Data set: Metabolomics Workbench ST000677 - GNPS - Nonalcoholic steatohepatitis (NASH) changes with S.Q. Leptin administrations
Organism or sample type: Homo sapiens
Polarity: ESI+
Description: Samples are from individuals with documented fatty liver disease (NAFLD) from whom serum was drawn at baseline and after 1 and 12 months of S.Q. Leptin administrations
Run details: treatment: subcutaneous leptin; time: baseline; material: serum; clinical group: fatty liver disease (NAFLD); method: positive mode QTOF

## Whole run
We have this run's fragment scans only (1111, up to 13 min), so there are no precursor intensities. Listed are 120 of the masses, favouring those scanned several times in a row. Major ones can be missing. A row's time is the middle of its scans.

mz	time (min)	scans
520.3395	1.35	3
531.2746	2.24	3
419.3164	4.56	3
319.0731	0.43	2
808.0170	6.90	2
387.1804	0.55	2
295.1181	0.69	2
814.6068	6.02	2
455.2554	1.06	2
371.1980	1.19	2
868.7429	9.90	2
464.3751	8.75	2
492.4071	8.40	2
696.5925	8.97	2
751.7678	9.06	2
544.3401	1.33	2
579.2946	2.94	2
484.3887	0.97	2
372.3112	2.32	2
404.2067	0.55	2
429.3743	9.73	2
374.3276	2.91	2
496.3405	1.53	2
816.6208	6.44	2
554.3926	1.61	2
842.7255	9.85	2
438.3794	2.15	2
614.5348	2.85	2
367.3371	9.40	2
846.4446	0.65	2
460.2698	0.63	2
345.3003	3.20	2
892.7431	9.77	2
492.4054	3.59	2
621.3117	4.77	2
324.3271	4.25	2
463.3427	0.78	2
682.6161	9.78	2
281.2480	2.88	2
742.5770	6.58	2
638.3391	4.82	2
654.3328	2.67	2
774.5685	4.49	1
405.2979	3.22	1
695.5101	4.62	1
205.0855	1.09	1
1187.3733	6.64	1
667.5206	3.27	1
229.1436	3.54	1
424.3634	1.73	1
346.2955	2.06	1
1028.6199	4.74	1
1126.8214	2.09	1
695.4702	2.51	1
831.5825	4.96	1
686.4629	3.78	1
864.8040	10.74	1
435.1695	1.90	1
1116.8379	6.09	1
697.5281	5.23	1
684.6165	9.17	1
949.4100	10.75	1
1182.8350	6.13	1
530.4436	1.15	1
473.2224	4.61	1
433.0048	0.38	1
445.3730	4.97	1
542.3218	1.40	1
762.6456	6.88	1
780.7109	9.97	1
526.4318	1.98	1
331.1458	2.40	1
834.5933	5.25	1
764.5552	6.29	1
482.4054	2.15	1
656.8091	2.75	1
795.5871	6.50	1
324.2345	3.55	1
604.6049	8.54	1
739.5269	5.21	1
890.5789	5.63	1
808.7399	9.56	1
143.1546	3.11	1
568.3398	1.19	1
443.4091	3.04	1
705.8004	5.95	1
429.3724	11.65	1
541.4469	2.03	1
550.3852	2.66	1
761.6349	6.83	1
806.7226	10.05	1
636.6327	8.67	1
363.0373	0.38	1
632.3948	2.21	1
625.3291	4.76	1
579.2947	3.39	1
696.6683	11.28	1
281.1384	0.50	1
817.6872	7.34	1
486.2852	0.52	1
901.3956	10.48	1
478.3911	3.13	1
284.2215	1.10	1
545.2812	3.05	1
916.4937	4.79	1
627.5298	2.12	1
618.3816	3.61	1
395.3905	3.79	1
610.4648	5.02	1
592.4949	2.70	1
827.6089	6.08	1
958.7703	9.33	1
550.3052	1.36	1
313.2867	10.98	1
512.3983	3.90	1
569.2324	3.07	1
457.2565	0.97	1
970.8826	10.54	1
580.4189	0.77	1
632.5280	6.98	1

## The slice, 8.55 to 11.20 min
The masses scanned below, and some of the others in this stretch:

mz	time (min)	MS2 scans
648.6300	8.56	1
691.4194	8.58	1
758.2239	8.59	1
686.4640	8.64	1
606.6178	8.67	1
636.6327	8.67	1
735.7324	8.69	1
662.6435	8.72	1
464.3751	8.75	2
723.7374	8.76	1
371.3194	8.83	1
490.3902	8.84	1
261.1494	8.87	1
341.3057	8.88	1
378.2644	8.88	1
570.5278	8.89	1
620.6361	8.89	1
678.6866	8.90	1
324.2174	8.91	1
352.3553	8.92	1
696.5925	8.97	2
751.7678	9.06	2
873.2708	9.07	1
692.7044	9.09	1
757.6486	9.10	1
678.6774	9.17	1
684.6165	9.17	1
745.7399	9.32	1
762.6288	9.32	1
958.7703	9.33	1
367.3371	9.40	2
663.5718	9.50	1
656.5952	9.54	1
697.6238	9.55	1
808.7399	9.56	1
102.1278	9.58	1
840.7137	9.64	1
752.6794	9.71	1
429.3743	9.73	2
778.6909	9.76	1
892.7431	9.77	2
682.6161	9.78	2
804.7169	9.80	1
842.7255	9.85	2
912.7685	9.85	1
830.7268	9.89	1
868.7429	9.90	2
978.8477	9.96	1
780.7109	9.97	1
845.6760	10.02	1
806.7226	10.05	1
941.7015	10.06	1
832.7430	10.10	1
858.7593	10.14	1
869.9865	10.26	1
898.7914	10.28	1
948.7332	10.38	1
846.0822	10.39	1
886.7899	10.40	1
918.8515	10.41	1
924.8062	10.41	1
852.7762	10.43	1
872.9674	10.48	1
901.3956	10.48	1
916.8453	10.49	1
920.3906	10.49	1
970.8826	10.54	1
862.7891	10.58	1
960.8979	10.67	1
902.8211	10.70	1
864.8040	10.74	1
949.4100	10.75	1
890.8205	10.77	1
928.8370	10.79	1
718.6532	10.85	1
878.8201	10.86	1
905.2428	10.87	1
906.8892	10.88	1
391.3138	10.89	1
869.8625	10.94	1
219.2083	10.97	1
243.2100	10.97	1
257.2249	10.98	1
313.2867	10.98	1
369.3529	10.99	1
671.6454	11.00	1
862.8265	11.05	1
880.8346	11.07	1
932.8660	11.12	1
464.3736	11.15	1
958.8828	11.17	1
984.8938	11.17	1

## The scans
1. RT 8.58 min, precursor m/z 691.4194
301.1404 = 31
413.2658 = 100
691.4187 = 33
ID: Tentative composition C40H60NaO8+. A better scan would help confirm this. Estimated probability 0.88.
Assigned peaks:
- m/z 301.1404 C16H22NaO4+
- m/z 691.4187 precursor

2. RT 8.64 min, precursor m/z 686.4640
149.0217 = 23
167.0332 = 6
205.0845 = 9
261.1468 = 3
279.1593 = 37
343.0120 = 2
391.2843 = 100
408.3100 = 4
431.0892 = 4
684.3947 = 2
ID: Tentative composition C40H64NO8+. This ion alone may not settle the call. Estimated probability 0.74.
Assigned peaks:
- m/z 167.0332 C8H7O4+
- m/z 205.0845 C12H13O3+
- m/z 279.1593 C16H23O4+
- m/z 391.2843 C24H39O4+

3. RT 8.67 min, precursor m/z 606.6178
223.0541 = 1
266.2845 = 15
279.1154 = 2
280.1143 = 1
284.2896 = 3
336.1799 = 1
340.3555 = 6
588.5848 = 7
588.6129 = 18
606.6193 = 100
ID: The ion is C40H80NO2+. Estimated probability 1.00. Class: Sphingolipids.
Assigned peaks:
- m/z 266.2845 C18H36N+
- m/z 340.3555 C22H46NO+
- m/z 606.6193 precursor
Ranked candidates for C40H79NO2 [M+H]+:
- N-[(E,2S,3R)-3-hydroxyoctadec-4-en-2-yl]docosanamide, CCCCCCCCCCCCCC=CC(O)C(C)NC(=O)CCCCCCCCCCCCCCCCCCCCC 43%
- CCCCCCCCCCCCCC=CC(O)CCNC(=O)CCCCCCCCCCCCCCCCCCCCC (in silico) 3%
- CCCCCCCCCCCCCC=CCC(CO)NC(=O)CCCCCCCCCCCCCCCCCCCCC (in silico) 3%
- none of these 51%

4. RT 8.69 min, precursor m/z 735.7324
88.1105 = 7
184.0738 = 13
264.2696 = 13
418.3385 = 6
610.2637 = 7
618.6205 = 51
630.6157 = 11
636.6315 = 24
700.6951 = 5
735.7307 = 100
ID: Ranked ion formulas (unconfirmed): C47H95N2O3+, score 0.09.

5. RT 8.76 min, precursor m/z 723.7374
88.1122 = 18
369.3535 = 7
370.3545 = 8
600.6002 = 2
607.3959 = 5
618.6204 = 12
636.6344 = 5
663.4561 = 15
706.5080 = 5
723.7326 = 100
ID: Small ions: 88.1122 C5H14N+.

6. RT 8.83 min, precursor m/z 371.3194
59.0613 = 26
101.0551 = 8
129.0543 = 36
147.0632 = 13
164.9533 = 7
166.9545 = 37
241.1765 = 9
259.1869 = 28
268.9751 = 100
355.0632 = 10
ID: Tentative composition C22H43O4+. The call may need more than this one scan.

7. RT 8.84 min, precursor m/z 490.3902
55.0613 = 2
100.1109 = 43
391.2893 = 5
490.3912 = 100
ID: Ion C30H52NO4+, likely [M+H]+ of C30H51NO4; structure open. Estimated probability 0.87.
Assigned peaks:
- m/z 100.1109 C6H14N+
- m/z 490.3912 precursor

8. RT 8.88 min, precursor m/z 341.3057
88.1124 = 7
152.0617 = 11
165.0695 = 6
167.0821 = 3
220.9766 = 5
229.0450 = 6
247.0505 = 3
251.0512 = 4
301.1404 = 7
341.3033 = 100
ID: Tentative composition C21H41O3+. The call may need more than this one scan.

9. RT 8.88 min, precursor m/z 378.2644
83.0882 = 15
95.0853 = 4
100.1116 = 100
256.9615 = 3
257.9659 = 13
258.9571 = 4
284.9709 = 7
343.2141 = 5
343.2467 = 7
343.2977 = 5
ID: Ion C22H36NO4+, likely [M+H]+ of C22H35NO4; structure open. Estimated probability 0.82. Class: Benzene and substituted derivatives.
Assigned peaks:
- m/z 100.1116 C6H14N+
Ranked candidates for C22H35NO4 [M+H]+:
- CCCCCCCCOC(=O)c1ccccc1C(=O)OCCN(CC)CC 16%
- none of these 84%

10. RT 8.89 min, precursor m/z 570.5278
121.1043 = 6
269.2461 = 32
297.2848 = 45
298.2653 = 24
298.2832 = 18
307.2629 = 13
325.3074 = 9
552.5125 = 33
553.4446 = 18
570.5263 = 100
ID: Tentative composition C38H68NO2+. Estimated probability 0.52.
Assigned peaks:
- m/z 269.2461 C17H33O2+
- m/z 307.2629 C20H35O2+
- m/z 325.3074 C21H41O2+
- m/z 552.5125 C38H66NO+
- m/z 570.5263 precursor

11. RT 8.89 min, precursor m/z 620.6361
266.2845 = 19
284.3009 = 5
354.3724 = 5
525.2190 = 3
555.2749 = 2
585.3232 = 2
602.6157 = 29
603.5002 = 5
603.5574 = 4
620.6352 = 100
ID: Tentative composition C41H82NO2+. This ion alone may not settle the call.

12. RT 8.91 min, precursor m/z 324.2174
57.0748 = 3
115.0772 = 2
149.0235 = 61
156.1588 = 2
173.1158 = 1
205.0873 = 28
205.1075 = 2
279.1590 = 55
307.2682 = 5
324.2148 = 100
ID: Losses from the precursor: C2H7N to 279.1590. Ranked ion formulas (unconfirmed): C18H30NO4+, score 0.65. Top candidate: [M+H]+ of C18H29NO4. Assuming C18H30NO4+: peaks explained: 279.1590 C16H23O4+, 149.0235 C8H5O3+.

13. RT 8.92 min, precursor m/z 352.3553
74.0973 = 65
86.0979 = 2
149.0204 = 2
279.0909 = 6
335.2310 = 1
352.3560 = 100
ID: Small ions: 74.0973 C4H12N+. Ranked ion formulas (unconfirmed): C23H46NO+, score 0.40.

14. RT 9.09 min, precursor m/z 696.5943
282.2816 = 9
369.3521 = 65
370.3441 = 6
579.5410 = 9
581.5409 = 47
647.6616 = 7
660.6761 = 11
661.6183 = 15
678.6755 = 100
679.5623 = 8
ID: Tentative composition C45H78NO4+.

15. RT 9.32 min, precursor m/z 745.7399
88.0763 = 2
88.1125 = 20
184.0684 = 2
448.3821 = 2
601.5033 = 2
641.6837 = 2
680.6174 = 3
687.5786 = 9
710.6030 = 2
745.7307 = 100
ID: Small ions: 88.1125 C5H14N+, 88.0763 C4H10NO+.

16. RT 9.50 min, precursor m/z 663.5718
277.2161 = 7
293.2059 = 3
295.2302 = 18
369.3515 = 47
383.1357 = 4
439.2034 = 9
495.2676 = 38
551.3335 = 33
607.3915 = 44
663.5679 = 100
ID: Ion C45H75O3+, likely [M+H]+ of C45H74O3; structure open.

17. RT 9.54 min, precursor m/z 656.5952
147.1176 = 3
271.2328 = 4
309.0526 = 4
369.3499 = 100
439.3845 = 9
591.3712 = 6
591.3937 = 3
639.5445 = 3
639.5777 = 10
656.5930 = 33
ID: Ion C43H78NO3+, likely [M+NH4]+ of C43H74O3; structure open. Estimated probability 0.74.
Assigned peaks:
- m/z 369.3499 C27H45+
- m/z 656.5930 precursor

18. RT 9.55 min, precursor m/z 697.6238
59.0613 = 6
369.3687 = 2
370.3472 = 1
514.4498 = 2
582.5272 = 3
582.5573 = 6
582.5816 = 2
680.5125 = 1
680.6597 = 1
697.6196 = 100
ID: Tentative composition C45H81N2O3+. This ion alone may not settle the call. Estimated probability 0.71.
Assigned peaks:
- m/z 59.0613 C2H7N2+
- m/z 370.3472 C26H44N+
- m/z 582.5272 C39H68NO2+
- m/z 582.5573 C40H72NO+
- m/z 582.5816 C37H76NO3+
- m/z 697.6196 precursor

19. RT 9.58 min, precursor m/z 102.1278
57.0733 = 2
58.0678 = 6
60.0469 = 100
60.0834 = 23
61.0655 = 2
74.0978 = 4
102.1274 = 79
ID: Tentative composition C6H16N+. Some main peaks are unassigned, so the spectrum may be mixed.

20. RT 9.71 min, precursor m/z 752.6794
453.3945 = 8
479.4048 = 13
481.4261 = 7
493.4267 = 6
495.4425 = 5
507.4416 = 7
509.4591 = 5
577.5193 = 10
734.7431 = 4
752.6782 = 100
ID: The ion is C46H90NO6+. Estimated probability 1.00. Class: Glycerolipids.
Assigned peaks:
- m/z 453.3945 C28H53O4+
- m/z 481.4261 C30H57O4+
- m/z 493.4267 C31H57O4+
- m/z 495.4425 C31H59O4+
- m/z 507.4416 C32H59O4+
- m/z 509.4591 C32H61O4+
- m/z 577.5193 C37H69O4+
- m/z 752.6782 precursor

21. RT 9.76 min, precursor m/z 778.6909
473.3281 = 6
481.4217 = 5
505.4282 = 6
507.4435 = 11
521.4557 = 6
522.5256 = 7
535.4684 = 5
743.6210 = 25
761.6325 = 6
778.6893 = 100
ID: The ion is C48H92NO6+. Estimated probability 0.92.
Assigned peaks:
- m/z 481.4217 C30H57O4+
- m/z 505.4282 C32H57O4+
- m/z 507.4435 C32H59O4+
- m/z 521.4557 C33H61O4+
- m/z 522.5256 C34H68NO2+
- m/z 535.4684 C34H63O4+
- m/z 778.6893 precursor

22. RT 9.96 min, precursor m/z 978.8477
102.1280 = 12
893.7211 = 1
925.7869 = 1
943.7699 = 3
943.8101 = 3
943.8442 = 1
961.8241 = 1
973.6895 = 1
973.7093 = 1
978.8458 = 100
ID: Losses from the precursor: H2O + NH3 to 943.8101. Small ions: 102.1280 C6H16N+.

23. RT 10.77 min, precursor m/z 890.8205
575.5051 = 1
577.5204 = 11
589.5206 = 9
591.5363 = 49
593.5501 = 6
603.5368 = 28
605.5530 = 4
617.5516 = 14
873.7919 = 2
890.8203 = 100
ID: Level 3: TG 53:2 | C56H104O6 | [M+NH4]+.
Assigned peaks:
- m/z 577.5204 C37H69O4+
- m/z 589.5206 C38H69O4+
- m/z 591.5363 C38H71O4+
- m/z 593.5501 C38H73O4+
- m/z 603.5368 C39H71O4+
- m/z 605.5530 C39H73O4+
- m/z 617.5516 C40H73O4+
- m/z 890.8203 precursor

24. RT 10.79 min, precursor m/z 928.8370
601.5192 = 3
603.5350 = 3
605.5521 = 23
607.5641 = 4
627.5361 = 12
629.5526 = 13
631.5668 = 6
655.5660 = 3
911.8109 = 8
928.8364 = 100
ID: Level 3: TG 56:4 | C59H106O6 | [M+NH4]+.
Assigned peaks:
- m/z 601.5192 C39H69O4+
- m/z 603.5350 C39H71O4+
- m/z 605.5521 C39H73O4+
- m/z 607.5641 C39H75O4+
- m/z 627.5361 C41H71O4+
- m/z 629.5526 C41H73O4+
- m/z 631.5668 C41H75O4+
- m/z 655.5660 C43H75O4+
- m/z 911.8109 C59H107O6+
- m/z 928.8364 precursor

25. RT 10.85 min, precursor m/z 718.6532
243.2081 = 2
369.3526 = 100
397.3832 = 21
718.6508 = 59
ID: Lipid: CE 22:4 (C49H80O2, [M+NH4]+).
Assigned peaks:
- m/z 369.3526 C27H45+
- m/z 397.3832 C29H49+
- m/z 718.6508 precursor

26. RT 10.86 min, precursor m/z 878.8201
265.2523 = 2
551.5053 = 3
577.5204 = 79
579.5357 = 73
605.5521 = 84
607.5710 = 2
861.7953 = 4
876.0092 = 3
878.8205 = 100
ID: triacylglycerol; TG 52:1; C55H104O6; [M+NH4]+.
Assigned peaks:
- m/z 577.5204 C37H69O4+
- m/z 579.5357 C37H71O4+
- m/z 605.5521 C39H73O4+
- m/z 861.7953 C55H105O6+
- m/z 878.8205 precursor

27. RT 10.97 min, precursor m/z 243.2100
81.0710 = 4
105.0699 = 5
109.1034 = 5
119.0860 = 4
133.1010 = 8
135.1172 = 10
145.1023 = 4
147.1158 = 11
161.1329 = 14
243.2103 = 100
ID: The ion is C18H27+. Estimated probability 1.00.
Assigned peaks:
- m/z 81.0710 C6H9+
- m/z 105.0699 C8H9+
- m/z 119.0860 C9H11+
- m/z 133.1010 C10H13+
- m/z 135.1172 C10H15+
- m/z 145.1023 C11H13+
- m/z 147.1158 C11H15+
- m/z 161.1329 C12H17+
- m/z 243.2103 precursor

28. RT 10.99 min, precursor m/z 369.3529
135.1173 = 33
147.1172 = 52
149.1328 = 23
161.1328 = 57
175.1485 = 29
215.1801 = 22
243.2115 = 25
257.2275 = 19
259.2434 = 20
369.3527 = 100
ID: The ion is C27H45+. Estimated probability 1.00. Class: Steroids and steroid derivatives.
Assigned peaks:
- m/z 135.1173 C10H15+
- m/z 147.1172 C11H15+
- m/z 149.1328 C11H17+
- m/z 161.1328 C12H17+
- m/z 175.1485 C13H19+
- m/z 215.1801 C16H23+
- m/z 243.2115 C18H27+
- m/z 257.2275 C19H29+
- m/z 259.2434 C19H31+
- m/z 369.3527 precursor

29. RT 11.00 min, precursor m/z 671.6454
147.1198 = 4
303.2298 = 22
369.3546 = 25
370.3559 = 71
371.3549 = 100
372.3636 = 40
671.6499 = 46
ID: Level 4: C44H83N2O2+.
Assigned peaks:
- m/z 303.2298 C20H31O2+
- m/z 369.3546 C27H45+
- m/z 372.3636 C26H46N+
- m/z 671.6499 precursor

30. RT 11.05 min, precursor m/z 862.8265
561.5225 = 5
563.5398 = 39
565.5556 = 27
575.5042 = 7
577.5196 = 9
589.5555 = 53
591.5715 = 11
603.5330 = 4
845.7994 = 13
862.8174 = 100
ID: Level 3: C55H104O5 | [M+NH4]+ | TG O-52:2 or isomer. Sum composition; the individual chains are not resolved. (ether triacylglycerol).
Assigned peaks:
- m/z 561.5225 C37H69O3+
- m/z 565.5556 C37H73O3+
- m/z 589.5555 C39H73O3+
- m/z 845.7994 C55H105O5+
- m/z 862.8174 precursor

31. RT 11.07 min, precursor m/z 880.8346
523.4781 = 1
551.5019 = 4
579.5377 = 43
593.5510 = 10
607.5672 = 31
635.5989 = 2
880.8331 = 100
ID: Level 3: TG 52:0 | C55H106O6 | [M+NH4]+.
Assigned peaks:
- m/z 551.5019 C35H67O4+
- m/z 579.5377 C37H71O4+
- m/z 593.5510 C38H73O4+
- m/z 607.5672 C39H75O4+
- m/z 635.5989 C41H79O4+
- m/z 880.8331 precursor

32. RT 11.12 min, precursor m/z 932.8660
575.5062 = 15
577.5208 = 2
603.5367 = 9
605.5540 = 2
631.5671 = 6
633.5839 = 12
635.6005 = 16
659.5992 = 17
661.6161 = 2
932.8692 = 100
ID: [M+NH4]+ of TG 56:2, C59H110O6 (rule-based lipid annotation).
Assigned peaks:
- m/z 575.5062 C37H67O4+
- m/z 577.5208 C37H69O4+
- m/z 603.5367 C39H71O4+
- m/z 605.5540 C39H73O4+
- m/z 631.5671 C41H75O4+
- m/z 633.5839 C41H77O4+
- m/z 635.6005 C41H79O4+
- m/z 659.5992 C43H79O4+
- m/z 661.6161 C43H81O4+
- m/z 932.8692 precursor

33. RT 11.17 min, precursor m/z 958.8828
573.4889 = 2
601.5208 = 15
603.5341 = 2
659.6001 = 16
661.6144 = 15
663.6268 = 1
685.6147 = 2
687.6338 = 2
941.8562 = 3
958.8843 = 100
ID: Level 3: TG 58:3 | C61H112O6 | [M+NH4]+.
Assigned peaks:
- m/z 573.4889 C37H65O4+
- m/z 601.5208 C39H69O4+
- m/z 603.5341 C39H71O4+
- m/z 659.6001 C43H79O4+
- m/z 661.6144 C43H81O4+
- m/z 663.6268 C43H83O4+
- m/z 685.6147 C45H81O4+
- m/z 687.6338 C45H83O4+
- m/z 941.8562 C61H113O6+
- m/z 958.8843 precursor

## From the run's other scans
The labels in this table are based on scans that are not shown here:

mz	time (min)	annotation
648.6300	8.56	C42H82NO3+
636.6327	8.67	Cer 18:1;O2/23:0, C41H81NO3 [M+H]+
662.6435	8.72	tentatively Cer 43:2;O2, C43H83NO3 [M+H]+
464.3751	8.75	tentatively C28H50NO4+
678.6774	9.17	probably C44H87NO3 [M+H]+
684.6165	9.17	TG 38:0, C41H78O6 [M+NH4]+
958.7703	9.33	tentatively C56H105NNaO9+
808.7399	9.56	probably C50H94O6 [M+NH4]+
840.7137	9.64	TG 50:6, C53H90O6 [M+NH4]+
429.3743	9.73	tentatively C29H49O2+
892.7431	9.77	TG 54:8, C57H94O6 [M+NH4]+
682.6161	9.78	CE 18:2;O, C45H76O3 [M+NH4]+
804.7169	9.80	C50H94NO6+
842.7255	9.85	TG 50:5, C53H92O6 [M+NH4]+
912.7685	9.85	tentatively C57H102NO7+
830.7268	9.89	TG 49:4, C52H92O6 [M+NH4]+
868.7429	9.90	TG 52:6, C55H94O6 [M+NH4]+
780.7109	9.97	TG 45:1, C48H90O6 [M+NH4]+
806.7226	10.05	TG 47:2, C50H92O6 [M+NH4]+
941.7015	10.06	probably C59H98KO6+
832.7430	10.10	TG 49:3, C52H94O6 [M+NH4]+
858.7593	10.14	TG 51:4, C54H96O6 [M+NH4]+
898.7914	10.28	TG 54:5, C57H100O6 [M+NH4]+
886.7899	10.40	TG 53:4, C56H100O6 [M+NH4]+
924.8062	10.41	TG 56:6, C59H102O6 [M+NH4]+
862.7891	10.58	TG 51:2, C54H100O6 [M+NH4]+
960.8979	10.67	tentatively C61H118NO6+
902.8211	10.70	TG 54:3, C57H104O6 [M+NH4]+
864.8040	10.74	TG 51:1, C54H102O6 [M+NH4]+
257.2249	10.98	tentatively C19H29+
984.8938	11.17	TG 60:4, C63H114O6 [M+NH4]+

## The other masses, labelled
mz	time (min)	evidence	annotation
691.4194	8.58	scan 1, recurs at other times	tentatively C40H60NaO8+ (perhaps background, or a peak's tail)
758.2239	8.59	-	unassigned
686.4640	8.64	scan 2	tentatively C40H64NO8+
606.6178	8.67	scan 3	C40H80NO2+
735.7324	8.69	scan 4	unassigned
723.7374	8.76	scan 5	unassigned
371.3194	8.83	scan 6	tentatively C22H43O4+
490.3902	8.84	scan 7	probably C30H51NO4 [M+H]+
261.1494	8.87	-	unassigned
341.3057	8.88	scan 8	tentatively C21H41O3+
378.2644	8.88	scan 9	probably C22H35NO4 [M+H]+
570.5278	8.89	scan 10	tentatively C38H68NO2+
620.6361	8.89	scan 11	tentatively C41H82NO2+
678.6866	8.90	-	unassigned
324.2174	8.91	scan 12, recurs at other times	unassigned (perhaps background, or a peak's tail)
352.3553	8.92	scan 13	unassigned
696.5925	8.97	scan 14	tentatively C45H78NO4+
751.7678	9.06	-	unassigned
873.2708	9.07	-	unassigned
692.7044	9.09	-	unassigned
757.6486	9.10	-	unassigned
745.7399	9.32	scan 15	unassigned
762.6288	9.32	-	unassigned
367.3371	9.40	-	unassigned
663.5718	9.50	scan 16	probably C45H74O3 [M+H]+
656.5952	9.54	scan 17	probably C43H74O3 [M+NH4]+
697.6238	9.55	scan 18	tentatively C45H81N2O3+
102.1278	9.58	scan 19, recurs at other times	tentatively C6H16N+ (the spectrum may be mixed) (perhaps background, or a peak's tail)
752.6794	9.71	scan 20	C46H90NO6+
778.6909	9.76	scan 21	C48H92NO6+
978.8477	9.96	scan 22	unassigned
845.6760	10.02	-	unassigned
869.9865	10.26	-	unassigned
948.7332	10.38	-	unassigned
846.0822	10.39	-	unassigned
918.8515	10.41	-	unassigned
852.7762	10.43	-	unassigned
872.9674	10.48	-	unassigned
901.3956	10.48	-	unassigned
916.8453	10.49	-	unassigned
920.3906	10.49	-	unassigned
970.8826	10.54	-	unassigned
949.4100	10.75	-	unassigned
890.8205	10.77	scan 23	TG 53:2, C56H104O6 [M+NH4]+
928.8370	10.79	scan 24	TG 56:4, C59H106O6 [M+NH4]+
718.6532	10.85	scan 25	CE 22:4, C49H80O2 [M+NH4]+
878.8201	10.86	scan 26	TG 52:1, C55H104O6 [M+NH4]+
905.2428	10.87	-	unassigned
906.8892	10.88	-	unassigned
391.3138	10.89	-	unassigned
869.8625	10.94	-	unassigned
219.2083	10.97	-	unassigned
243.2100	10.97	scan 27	C18H27+
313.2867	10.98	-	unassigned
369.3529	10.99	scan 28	C27H45+
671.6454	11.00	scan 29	C44H83N2O2+
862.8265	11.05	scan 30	tentatively TG O-52:2 or an isomer, C55H104O5 [M+NH4]+
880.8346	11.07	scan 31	TG 52:0, C55H106O6 [M+NH4]+
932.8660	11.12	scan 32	TG 56:2, C59H110O6 [M+NH4]+
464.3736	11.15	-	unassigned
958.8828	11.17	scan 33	TG 58:3, C61H112O6 [M+NH4]+